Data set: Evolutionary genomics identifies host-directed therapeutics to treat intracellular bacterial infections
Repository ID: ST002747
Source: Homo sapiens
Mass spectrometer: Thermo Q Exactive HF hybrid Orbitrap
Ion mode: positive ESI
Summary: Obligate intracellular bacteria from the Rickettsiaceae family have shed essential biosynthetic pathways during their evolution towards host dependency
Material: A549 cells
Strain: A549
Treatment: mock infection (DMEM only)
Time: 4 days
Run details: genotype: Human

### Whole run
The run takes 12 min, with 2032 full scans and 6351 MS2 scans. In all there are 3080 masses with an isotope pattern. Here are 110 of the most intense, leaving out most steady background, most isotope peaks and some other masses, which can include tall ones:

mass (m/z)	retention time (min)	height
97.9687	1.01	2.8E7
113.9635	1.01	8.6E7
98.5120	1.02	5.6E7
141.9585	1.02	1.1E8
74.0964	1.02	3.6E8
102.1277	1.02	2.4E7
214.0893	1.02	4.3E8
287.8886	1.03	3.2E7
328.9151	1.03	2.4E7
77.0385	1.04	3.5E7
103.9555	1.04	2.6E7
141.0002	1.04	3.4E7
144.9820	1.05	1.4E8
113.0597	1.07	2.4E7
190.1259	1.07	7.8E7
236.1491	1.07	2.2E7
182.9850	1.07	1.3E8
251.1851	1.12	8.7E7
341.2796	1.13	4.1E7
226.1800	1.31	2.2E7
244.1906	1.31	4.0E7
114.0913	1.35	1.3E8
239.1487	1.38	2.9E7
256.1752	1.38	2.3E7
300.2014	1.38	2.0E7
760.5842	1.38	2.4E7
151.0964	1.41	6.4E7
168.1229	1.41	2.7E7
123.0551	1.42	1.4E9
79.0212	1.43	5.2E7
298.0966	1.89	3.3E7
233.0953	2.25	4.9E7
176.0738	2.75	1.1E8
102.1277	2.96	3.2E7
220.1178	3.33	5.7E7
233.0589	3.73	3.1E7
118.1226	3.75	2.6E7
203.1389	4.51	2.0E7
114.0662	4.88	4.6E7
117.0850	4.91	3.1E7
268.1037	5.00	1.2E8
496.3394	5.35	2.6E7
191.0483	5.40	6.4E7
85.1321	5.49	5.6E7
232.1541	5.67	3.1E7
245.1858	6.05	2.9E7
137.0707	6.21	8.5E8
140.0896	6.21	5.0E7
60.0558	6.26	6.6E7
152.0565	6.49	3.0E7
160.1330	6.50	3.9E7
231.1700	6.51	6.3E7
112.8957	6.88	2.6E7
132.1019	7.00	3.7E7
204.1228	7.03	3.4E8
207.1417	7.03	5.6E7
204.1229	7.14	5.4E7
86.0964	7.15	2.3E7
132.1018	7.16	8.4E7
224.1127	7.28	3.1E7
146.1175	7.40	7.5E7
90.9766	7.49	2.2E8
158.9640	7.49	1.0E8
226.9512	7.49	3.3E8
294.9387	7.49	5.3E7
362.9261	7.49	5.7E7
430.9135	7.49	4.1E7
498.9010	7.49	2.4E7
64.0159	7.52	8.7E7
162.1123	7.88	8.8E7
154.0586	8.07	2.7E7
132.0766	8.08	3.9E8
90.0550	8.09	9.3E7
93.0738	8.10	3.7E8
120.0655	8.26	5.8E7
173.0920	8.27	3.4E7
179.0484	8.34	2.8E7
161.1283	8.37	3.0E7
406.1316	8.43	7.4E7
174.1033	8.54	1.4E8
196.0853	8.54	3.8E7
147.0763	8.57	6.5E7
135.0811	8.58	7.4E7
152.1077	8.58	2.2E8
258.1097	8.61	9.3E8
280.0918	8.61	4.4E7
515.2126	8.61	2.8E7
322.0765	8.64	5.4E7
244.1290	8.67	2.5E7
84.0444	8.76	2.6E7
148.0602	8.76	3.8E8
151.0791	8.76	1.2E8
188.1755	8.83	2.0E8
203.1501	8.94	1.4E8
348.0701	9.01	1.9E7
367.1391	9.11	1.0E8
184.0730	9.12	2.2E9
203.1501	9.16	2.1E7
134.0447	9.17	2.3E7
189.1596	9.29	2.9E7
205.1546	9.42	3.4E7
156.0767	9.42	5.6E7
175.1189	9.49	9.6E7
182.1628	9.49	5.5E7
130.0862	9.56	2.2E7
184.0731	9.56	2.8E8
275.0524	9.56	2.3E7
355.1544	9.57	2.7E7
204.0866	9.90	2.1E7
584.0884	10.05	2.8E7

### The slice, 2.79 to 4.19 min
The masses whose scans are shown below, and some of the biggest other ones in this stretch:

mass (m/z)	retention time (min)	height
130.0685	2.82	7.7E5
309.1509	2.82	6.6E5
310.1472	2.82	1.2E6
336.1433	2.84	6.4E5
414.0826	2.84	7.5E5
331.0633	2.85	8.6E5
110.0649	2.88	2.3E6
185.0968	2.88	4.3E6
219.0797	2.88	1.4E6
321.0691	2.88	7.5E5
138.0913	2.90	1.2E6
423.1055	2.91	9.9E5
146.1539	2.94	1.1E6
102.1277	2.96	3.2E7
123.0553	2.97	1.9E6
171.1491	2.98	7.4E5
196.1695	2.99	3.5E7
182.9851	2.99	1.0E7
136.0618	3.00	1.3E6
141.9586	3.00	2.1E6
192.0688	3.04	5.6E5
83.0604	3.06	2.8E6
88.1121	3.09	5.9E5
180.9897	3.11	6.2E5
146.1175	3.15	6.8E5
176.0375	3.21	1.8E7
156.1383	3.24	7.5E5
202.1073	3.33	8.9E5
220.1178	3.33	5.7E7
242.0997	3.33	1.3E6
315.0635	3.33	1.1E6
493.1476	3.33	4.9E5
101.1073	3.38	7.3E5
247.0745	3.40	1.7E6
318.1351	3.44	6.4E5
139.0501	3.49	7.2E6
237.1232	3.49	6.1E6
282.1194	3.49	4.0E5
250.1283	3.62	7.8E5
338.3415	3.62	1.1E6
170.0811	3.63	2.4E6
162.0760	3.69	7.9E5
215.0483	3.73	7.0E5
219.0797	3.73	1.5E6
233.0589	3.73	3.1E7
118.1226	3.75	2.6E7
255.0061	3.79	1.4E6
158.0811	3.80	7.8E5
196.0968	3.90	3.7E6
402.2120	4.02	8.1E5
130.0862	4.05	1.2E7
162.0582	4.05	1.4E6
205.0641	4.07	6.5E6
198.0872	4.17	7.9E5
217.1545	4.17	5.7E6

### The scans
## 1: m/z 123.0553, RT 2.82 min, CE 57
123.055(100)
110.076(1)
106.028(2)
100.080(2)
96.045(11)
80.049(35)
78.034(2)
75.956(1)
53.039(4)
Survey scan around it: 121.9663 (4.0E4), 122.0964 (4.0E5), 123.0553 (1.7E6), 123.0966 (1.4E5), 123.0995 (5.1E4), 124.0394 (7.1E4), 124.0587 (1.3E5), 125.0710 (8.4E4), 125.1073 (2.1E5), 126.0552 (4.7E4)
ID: Nicotinamide, C6H6N2O, [M+H]+, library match (level 2). SMILES NC(=O)c1cccnc1. (Organoheterocyclic compounds > Pyridines and derivatives).
Annotated peaks:
123.055 = C6H7N2O+ precursor
106.028 = C6H4NO+
96.045 = C5H6NO+
80.049 = C5H6N+
78.034 = C5H4N+
53.039 = C4H5+

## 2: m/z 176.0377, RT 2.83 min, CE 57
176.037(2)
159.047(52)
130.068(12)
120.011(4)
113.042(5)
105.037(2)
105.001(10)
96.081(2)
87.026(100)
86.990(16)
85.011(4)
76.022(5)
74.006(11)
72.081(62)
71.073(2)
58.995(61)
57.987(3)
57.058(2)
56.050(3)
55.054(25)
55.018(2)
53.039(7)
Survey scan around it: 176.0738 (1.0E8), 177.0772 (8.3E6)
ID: The ion is C6H10NO3S+. Confidence 0.93.
Annotated peaks:
176.037 = C6H10NO3S+ precursor
105.001 = C3H5O2S+
87.026 = C4H7S+
86.990 = C3H3OS+
85.011 = C4H5S+
76.022 = C2H6NS+
74.006 = C2H4NS+
72.081 = C4H10N+
58.995 = C2H3S+
55.054 = C4H7+
53.039 = C4H5+
Chance of each structure:
0.26 6-methyl-5-oxothiomorpholine-3-carboxylic acid, CC1SCC(C(=O)O)NC1=O as [M+H]+
0.04 2-amino-3-(2-hydroxypropanoylsulfanyl)propanoic acid, CC(O)C(=O)SCC(N)C(=O)O as [M+H-H2O]+
0.04 CC(O)C1=NC(C(=O)O)CS1 as [M+H]+
0.03 5-methyl-6-oxothiomorpholine-3-carboxylic acid, CC1NC(C(=O)O)CSC1=O as [M+H]+
0.63 none of these

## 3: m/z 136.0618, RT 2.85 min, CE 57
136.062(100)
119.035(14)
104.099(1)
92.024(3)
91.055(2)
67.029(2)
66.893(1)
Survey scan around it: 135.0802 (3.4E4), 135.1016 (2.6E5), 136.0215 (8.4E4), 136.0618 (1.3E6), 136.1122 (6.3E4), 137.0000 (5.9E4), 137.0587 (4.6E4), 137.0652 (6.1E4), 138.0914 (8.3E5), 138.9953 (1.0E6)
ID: The ion is C5H6N5+. Confidence 1.00. Likely class: Imidazopyrimidines.
Annotated peaks:
136.062 = C5H6N5+ precursor
119.035 = C5H3N4+
92.024 = C4H2N3+
67.029 = C3H3N2+

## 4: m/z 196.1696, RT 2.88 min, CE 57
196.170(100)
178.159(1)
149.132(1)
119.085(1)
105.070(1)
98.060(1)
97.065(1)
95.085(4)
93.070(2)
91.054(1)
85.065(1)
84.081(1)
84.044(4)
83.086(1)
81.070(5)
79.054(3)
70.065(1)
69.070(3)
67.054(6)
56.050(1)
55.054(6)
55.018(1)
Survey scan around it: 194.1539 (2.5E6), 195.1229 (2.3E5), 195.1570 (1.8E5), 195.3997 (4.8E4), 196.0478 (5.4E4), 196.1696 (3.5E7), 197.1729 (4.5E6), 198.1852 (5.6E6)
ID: Ion C12H22NO+, likely [M+H]+ of C12H21NO; structure open. Confidence 0.75.
Annotated peaks:
196.170 = C12H22NO+ precursor
178.159 = C12H20N+
149.132 = C11H17+
119.085 = C9H11+
105.070 = C8H9+
98.060 = C5H8NO+
97.065 = C6H9O+
95.085 = C7H11+
93.070 = C7H9+
91.054 = C7H7+
85.065 = C5H9O+
84.081 = C5H10N+
84.044 = C4H6NO+
83.086 = C6H11+
81.070 = C6H9+
79.054 = C6H7+
70.065 = C4H8N+
69.070 = C5H9+
67.054 = C5H7+
56.050 = C3H6N+
55.054 = C4H7+
55.018 = C3H3O+
Chance of each structure for C12H21NO [M+H]+:
0.16 5-[(E)-oct-1-enyl]pyrrolidin-2-one, CCCCCCC=CC1CCC(=O)N1
0.84 none of these

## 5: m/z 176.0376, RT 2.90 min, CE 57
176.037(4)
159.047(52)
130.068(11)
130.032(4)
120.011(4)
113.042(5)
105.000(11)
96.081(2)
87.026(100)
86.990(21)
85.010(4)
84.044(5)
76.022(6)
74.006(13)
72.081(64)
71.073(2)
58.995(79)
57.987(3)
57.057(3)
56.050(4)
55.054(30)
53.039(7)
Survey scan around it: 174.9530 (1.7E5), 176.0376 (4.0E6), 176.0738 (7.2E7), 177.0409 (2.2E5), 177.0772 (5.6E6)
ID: The ion is C6H10NO3S+. Confidence 0.93. Likely class: Carboxylic acids and derivatives.
Annotated peaks:
176.037 = C6H10NO3S+ precursor
120.011 = C3H6NO2S+
105.000 = C3H5O2S+
87.026 = C4H7S+
86.990 = C3H3OS+
84.044 = C4H6NO+
76.022 = C2H6NS+
74.006 = C2H4NS+
72.081 = C4H10N+
58.995 = C2H3S+
56.050 = C3H6N+
55.054 = C4H7+
53.039 = C4H5+
Chance of each structure:
0.26 6-methyl-5-oxothiomorpholine-3-carboxylic acid, CC1SCC(C(=O)O)NC1=O as [M+H]+
0.04 2-amino-3-(2-hydroxypropanoylsulfanyl)propanoic acid, CC(O)C(=O)SCC(N)C(=O)O as [M+H-H2O]+
0.04 CC(O)C1=NC(C(=O)O)CS1 as [M+H]+
0.03 5-methyl-6-oxothiomorpholine-3-carboxylic acid, CC1NC(C(=O)O)CSC1=O as [M+H]+
0.63 none of these

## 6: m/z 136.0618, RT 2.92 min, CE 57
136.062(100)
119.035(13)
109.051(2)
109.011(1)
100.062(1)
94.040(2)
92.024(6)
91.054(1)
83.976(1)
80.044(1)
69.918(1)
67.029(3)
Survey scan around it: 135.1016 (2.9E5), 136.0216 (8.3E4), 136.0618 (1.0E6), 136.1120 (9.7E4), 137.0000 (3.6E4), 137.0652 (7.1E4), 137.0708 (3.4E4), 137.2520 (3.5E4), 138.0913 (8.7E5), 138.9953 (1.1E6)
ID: The ion is C5H6N5+. Confidence 1.00. Likely class: Imidazopyrimidines.
Annotated peaks:
136.062 = C5H6N5+ precursor
119.035 = C5H3N4+
109.051 = C4H5N4+
94.040 = C4H4N3+
92.024 = C4H2N3+
67.029 = C3H3N2+

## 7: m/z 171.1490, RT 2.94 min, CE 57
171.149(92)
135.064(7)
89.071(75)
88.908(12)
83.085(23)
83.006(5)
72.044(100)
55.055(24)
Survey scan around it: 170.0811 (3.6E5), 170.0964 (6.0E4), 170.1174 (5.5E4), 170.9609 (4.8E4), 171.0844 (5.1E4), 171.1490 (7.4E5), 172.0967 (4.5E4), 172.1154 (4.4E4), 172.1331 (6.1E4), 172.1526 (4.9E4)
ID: [M+H]+ of C9H18N2O, probably 3-Cyclohexyl-1,1-dimethylurea, CN(C)C(=O)NC1CCCCC1. Confidence 0.71.
Annotated peaks:
171.149 = C9H19N2O+ precursor
89.071 = C3H9N2O+
83.085 = C6H11+ from *C1CCCCC1
72.044 = C3H6NO+
55.055 = C4H7+
Chance of each structure for C9H18N2O [M+H]+:
0.71 3-Cyclohexyl-1,1-dimethylurea, CN(C)C(=O)NC1CCCCC1
0.29 none of these

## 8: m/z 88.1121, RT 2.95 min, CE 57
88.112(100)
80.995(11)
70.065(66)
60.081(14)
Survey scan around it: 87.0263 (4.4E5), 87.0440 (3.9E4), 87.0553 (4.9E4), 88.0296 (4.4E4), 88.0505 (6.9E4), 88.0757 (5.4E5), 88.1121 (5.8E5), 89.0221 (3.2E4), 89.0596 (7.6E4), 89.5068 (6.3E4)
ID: Ion C5H14N+, likely [M+H]+ of C5H13N; structure open. The spectrum may be mixed.

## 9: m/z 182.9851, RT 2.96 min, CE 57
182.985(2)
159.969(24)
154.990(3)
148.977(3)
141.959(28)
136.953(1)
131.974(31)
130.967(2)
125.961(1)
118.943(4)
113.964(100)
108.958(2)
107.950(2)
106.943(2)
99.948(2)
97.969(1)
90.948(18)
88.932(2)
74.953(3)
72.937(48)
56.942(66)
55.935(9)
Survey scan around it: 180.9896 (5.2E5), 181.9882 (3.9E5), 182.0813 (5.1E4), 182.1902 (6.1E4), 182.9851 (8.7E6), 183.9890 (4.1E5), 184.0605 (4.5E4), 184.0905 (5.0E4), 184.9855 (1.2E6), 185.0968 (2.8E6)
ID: Reads as inorganic or metal-containing ion. Confidence 0.80.

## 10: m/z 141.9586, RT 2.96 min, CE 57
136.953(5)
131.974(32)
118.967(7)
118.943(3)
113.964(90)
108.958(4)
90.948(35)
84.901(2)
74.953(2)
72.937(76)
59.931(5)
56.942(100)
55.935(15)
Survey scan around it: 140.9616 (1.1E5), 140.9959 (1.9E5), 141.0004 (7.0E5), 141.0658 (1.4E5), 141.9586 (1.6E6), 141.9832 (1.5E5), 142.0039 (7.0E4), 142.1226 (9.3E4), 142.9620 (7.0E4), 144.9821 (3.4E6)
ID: Reads as inorganic or metal-containing ion. Confidence 0.80.

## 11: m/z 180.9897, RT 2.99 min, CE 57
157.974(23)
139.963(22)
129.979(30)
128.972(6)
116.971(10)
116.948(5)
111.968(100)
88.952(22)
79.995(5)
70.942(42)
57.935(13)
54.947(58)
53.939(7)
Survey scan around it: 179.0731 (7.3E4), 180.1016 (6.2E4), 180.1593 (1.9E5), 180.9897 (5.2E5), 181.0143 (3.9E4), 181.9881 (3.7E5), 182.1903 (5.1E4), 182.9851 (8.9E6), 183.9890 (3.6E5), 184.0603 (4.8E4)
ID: Reads as inorganic or metal-containing ion. Confidence 0.80.

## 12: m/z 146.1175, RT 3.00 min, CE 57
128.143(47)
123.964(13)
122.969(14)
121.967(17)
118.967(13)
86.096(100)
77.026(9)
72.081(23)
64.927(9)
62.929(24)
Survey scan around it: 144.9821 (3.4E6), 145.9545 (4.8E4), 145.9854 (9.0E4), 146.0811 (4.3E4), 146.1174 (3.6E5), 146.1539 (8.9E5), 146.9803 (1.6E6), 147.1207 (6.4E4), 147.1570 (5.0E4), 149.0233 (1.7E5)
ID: The ion is C7H16NO2+. The spectrum may be mixed.

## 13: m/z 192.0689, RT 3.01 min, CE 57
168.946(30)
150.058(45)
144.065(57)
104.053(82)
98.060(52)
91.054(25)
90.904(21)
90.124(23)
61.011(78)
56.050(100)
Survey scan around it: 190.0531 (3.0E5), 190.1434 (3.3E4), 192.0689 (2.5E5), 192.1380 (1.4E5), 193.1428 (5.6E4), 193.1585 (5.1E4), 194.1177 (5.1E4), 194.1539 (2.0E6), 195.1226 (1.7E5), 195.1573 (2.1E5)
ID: Level 3: C7H13NO3S | [M+H]+ | N-acetyl-dl-methionine or isomer | CSCCC(NC(C)=O)C(=O)O Could also be CCCC(=O)NC(CS)C(=O)O. Compound class: Organic acids and derivatives / Carboxylic acids and derivatives.
Annotated peaks:
150.058 = C5H12NO2S+
144.065 = C6H10NO3+
104.053 = C4H10NS+
98.060 = C5H8NO+
61.011 = C2H5S+
56.050 = C3H6N+

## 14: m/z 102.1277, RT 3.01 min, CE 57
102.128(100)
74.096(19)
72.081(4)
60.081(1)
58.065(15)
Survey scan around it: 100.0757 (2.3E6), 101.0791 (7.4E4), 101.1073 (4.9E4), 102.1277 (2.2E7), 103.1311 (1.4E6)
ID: [M+H]+ of C6H15N, probably Triethylamine, CCN(CC)CC. Confidence 0.77. Likely class: Organonitrogen compounds.
Annotated peaks:
102.128 = C6H16N+ precursor
74.096 = C4H12N+
72.081 = C4H10N+
58.065 = C3H8N+
Chance of each structure for C6H15N [M+H]+:
0.77 Triethylamine, CCN(CC)CC
0.23 none of these

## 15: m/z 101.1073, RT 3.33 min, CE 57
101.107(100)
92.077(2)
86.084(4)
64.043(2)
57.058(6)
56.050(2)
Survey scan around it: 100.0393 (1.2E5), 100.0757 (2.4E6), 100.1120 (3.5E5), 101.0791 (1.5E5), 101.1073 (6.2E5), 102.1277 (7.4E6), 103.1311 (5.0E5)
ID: The ion is C5H13N2+. Confidence 0.98.
Annotated peaks:
101.107 = C5H13N2+ precursor
56.050 = C3H6N+
Chance of each structure:
0.12 1,2,3,3-tetramethyldiaziridine, CN1N(C)C1(C)C as [M+H]+
0.08 dimethylaminomethylidene(dimethyl)azanium, CN(C)C=[N+](C)C as [M]+
0.06 2-methylbut-3-ene-1,3-diamine, C=C(N)C(C)CN as [M+H]+
0.74 none of these

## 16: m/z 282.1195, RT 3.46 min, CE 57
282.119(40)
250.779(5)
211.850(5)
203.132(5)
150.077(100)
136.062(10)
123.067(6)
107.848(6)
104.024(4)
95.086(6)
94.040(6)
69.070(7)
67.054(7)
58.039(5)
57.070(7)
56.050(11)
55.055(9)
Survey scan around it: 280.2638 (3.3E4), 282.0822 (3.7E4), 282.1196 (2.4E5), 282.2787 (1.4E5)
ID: The ion is C11H16N5O4+. Confidence 1.00. Likely class: Purine nucleosides.
Annotated peaks:
282.119 = C11H16N5O4+ precursor
150.077 = C6H8N5+
136.062 = C5H6N5+
123.067 = C5H7N4+
95.086 = C7H11+
94.040 = C4H4N3+
69.070 = C5H9+
67.054 = C5H7+
57.070 = C4H9+
56.050 = C3H6N+
55.055 = C4H7+

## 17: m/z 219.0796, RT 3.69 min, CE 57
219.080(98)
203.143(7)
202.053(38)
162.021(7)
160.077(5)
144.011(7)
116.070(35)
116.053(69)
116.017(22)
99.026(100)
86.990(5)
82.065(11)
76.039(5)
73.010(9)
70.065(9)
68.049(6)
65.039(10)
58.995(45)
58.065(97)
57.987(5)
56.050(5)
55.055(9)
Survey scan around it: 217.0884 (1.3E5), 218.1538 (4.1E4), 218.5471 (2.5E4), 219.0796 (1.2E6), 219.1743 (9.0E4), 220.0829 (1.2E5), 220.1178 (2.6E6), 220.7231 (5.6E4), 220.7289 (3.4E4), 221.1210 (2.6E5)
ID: Ion C8H15N2O3S+, likely [M+H]+ of C8H14N2O3S; structure open. Confidence 0.95.
Annotated peaks:
219.080 = C8H15N2O3S+ precursor
202.053 = C8H12NO3S+
162.021 = C5H8NO3S+
144.011 = C5H6NO2S+
116.070 = C5H10NO2+
116.053 = C5H10NS+
116.017 = C4H6NOS+
99.026 = C5H7S+
86.990 = C3H3OS+
82.065 = C5H8N+
76.039 = C2H6NO2+
73.010 = C3H5S+
70.065 = C4H8N+
68.049 = C4H6N+
65.039 = C5H5+
58.995 = C2H3S+
58.065 = C3H8N+
56.050 = C3H6N+
55.055 = C4H7+
Chance of each structure for C8H14N2O3S [M+H]+:
0.11 CC1(C)NC(C(=O)NCC(=O)O)CS1 (in silico)
0.05 C=CCSCC(N)C(=O)NCC(=O)O (in silico)
0.84 none of these

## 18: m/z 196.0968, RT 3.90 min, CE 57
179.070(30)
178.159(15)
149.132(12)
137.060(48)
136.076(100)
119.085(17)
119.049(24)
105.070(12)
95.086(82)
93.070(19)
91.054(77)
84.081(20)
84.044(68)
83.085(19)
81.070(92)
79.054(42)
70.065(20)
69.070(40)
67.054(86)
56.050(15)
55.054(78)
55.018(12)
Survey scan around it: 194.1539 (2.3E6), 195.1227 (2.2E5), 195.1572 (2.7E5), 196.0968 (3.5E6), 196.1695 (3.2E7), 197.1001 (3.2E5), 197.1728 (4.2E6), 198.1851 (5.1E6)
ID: Ion C10H14NO3+, likely [M+H]+ of C10H13NO3; structure open. Confidence 0.95.
Annotated peaks:
179.070 = C10H11O3+
137.060 = C8H9O2+
136.076 = C8H10NO+
119.085 = C9H11+
119.049 = C8H7O+
105.070 = C8H9+
95.086 = C7H11+
93.070 = C7H9+
91.054 = C7H7+
84.081 = C5H10N+
84.044 = C4H6NO+
83.085 = C6H11+
81.070 = C6H9+
79.054 = C6H7+
70.065 = C4H8N+
69.070 = C5H9+
67.054 = C5H7+
56.050 = C3H6N+
55.054 = C4H7+
55.018 = C3H3O+

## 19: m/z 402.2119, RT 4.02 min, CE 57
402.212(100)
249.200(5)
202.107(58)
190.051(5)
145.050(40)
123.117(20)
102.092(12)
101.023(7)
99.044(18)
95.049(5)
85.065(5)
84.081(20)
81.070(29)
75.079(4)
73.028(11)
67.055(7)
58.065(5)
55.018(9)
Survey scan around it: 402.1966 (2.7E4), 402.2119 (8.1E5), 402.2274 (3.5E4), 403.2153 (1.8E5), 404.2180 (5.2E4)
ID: The ion is C19H32NO8+. Confidence 0.98. Likely class: Carboxylic acids and derivatives.
Annotated peaks:
402.212 = C19H32NO8+ precursor
202.107 = C9H16NO4+
145.050 = C6H9O4+
123.117 = C9H15+
102.092 = C5H12NO+
101.023 = C4H5O3+
99.044 = C5H7O2+
95.049 = C6H7O+
85.065 = C5H9O+
84.081 = C5H10N+
81.070 = C6H9+
73.028 = C3H5O2+
67.055 = C5H7+
58.065 = C3H8N+
55.018 = C3H3O+

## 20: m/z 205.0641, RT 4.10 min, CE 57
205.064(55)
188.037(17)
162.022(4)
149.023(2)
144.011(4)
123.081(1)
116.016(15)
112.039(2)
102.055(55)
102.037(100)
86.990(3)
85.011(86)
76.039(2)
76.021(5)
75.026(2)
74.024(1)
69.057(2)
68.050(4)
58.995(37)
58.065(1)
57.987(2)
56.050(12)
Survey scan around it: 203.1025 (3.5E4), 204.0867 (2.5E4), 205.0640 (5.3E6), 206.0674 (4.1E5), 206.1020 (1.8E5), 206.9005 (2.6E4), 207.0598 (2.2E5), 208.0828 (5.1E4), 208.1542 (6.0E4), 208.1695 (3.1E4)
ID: The ion is C7H13N2O3S+. Confidence 1.00.
Annotated peaks:
205.064 = C7H13N2O3S+ precursor
188.037 = C7H10NO3S+
116.016 = C4H6NOS+
102.055 = C4H8NO2+
102.037 = C4H8NS+
85.011 = C4H5S+
76.021 = C2H6NS+
58.995 = C2H3S+
56.050 = C3H6N+

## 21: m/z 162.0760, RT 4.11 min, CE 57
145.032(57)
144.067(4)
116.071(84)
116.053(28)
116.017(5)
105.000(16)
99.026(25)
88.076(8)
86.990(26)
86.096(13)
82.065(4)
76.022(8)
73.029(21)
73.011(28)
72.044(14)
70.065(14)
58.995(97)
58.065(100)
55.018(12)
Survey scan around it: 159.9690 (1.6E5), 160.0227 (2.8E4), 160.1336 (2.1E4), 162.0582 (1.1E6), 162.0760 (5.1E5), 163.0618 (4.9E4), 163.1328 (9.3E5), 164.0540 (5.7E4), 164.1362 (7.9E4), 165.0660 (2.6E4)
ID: The ion is C6H12NO4+. This scan alone may not settle the call. The spectrum may be mixed.

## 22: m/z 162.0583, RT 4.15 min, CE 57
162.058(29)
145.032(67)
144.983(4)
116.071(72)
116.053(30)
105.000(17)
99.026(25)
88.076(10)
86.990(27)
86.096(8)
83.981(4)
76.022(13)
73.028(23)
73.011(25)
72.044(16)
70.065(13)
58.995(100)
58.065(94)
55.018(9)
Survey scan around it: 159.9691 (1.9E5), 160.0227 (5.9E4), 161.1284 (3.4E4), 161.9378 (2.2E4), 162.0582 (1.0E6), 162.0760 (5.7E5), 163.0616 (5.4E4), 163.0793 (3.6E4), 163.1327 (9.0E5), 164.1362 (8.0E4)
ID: Ion C6H12NO2S+, likely [M+H]+ of C6H11NO2S; structure open. Confidence 0.89. Likely class: Carboxylic acids and derivatives.
Annotated peaks:
162.058 = C6H12NO2S+ precursor
145.032 = C6H9O2S+
116.071 = C5H10NO2+
116.053 = C5H10NS+
105.000 = C3H5O2S+
99.026 = C5H7S+
88.076 = C4H10NO+
86.990 = C3H3OS+
86.096 = C5H12N+
76.022 = C2H6NS+
73.028 = C3H5O2+
73.011 = C3H5S+
72.044 = C3H6NO+
70.065 = C4H8N+
58.995 = C2H3S+
58.065 = C3H8N+
55.018 = C3H3O+
Chance of each structure for C6H11NO2S [M+H]+:
0.36 CC1(C)NC(C(=O)O)CS1
0.16 2-ethyl-1,3-thiazolidine-4-carboxylic acid, CCC1NC(C(=O)O)CS1
0.48 none of these

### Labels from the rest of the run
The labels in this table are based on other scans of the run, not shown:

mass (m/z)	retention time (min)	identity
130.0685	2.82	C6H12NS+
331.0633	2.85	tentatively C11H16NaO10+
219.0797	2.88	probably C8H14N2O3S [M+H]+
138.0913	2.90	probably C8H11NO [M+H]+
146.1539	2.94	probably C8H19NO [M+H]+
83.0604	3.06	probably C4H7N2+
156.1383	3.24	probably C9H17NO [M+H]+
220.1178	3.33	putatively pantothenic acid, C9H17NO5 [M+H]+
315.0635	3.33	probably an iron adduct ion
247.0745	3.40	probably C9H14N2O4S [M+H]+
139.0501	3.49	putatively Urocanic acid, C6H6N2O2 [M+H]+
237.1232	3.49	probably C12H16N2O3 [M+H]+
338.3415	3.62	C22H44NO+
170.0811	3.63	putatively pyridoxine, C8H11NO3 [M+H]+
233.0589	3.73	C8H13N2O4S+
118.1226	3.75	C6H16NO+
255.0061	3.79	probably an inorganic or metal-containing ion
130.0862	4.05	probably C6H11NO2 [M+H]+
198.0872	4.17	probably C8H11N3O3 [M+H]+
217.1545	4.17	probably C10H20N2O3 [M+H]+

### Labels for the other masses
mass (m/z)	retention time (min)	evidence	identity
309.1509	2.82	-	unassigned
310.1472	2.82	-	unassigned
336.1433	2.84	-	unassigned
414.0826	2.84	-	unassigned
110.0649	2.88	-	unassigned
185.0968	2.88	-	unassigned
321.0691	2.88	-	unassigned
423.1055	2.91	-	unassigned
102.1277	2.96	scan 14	likely Triethylamine, C6H15N [M+H]+, usually a lab contaminant
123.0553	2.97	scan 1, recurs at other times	putatively Nicotinamide, C6H6N2O [M+H]+ (perhaps background, or a peak's tail)
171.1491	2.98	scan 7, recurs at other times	likely 3-Cyclohexyl-1,1-dimethylurea, C9H18N2O [M+H]+ (perhaps background, or a peak's tail)
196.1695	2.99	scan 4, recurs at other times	probably C12H21NO [M+H]+ (perhaps background, or a peak's tail)
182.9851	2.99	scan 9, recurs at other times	probably an inorganic or metal-containing ion (perhaps background, or a peak's tail)
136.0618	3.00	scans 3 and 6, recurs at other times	C5H6N5+ (perhaps background, or a peak's tail)
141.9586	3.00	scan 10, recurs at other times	probably an inorganic or metal-containing ion (perhaps background, or a peak's tail)
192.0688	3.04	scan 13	tentatively N-acetyl-dl-methionine or an isomer, C7H13NO3S [M+H]+
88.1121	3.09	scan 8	probably C5H13N [M+H]+ (the spectrum may be mixed)
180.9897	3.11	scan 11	probably an inorganic or metal-containing ion
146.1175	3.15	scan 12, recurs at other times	probably C7H16NO2+ (the spectrum may be mixed) (perhaps background, or a peak's tail)
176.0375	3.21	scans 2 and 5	C6H10NO3S+
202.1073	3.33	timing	probably [M+H-H2O]+ of the molecule that gives 220.1178 (putatively pantothenic acid)
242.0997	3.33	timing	probably [M+Na]+ of the molecule that gives 220.1178 (putatively pantothenic acid)
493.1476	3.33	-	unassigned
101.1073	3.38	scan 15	C5H13N2+
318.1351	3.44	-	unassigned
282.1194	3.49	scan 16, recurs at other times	C11H16N5O4+ (perhaps background, or a peak's tail)
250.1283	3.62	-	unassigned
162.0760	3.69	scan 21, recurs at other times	probably C6H12NO4+ (the spectrum may be mixed) (perhaps background, or a peak's tail)
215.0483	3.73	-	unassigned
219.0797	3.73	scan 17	probably C8H14N2O3S [M+H]+
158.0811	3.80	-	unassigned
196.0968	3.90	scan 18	probably C10H13NO3 [M+H]+
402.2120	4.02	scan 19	C19H32NO8+
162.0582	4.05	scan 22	probably C6H11NO2S [M+H]+
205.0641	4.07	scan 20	C7H13N2O3S+

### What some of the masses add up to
- At 3.33 min, 3 masses probably come from one molecule, putatively pantothenic acid (C9H17NO5): 220.1178 [M+H]+, 242.0997 [M+Na]+ and 202.1073 [M+H-H2O]+.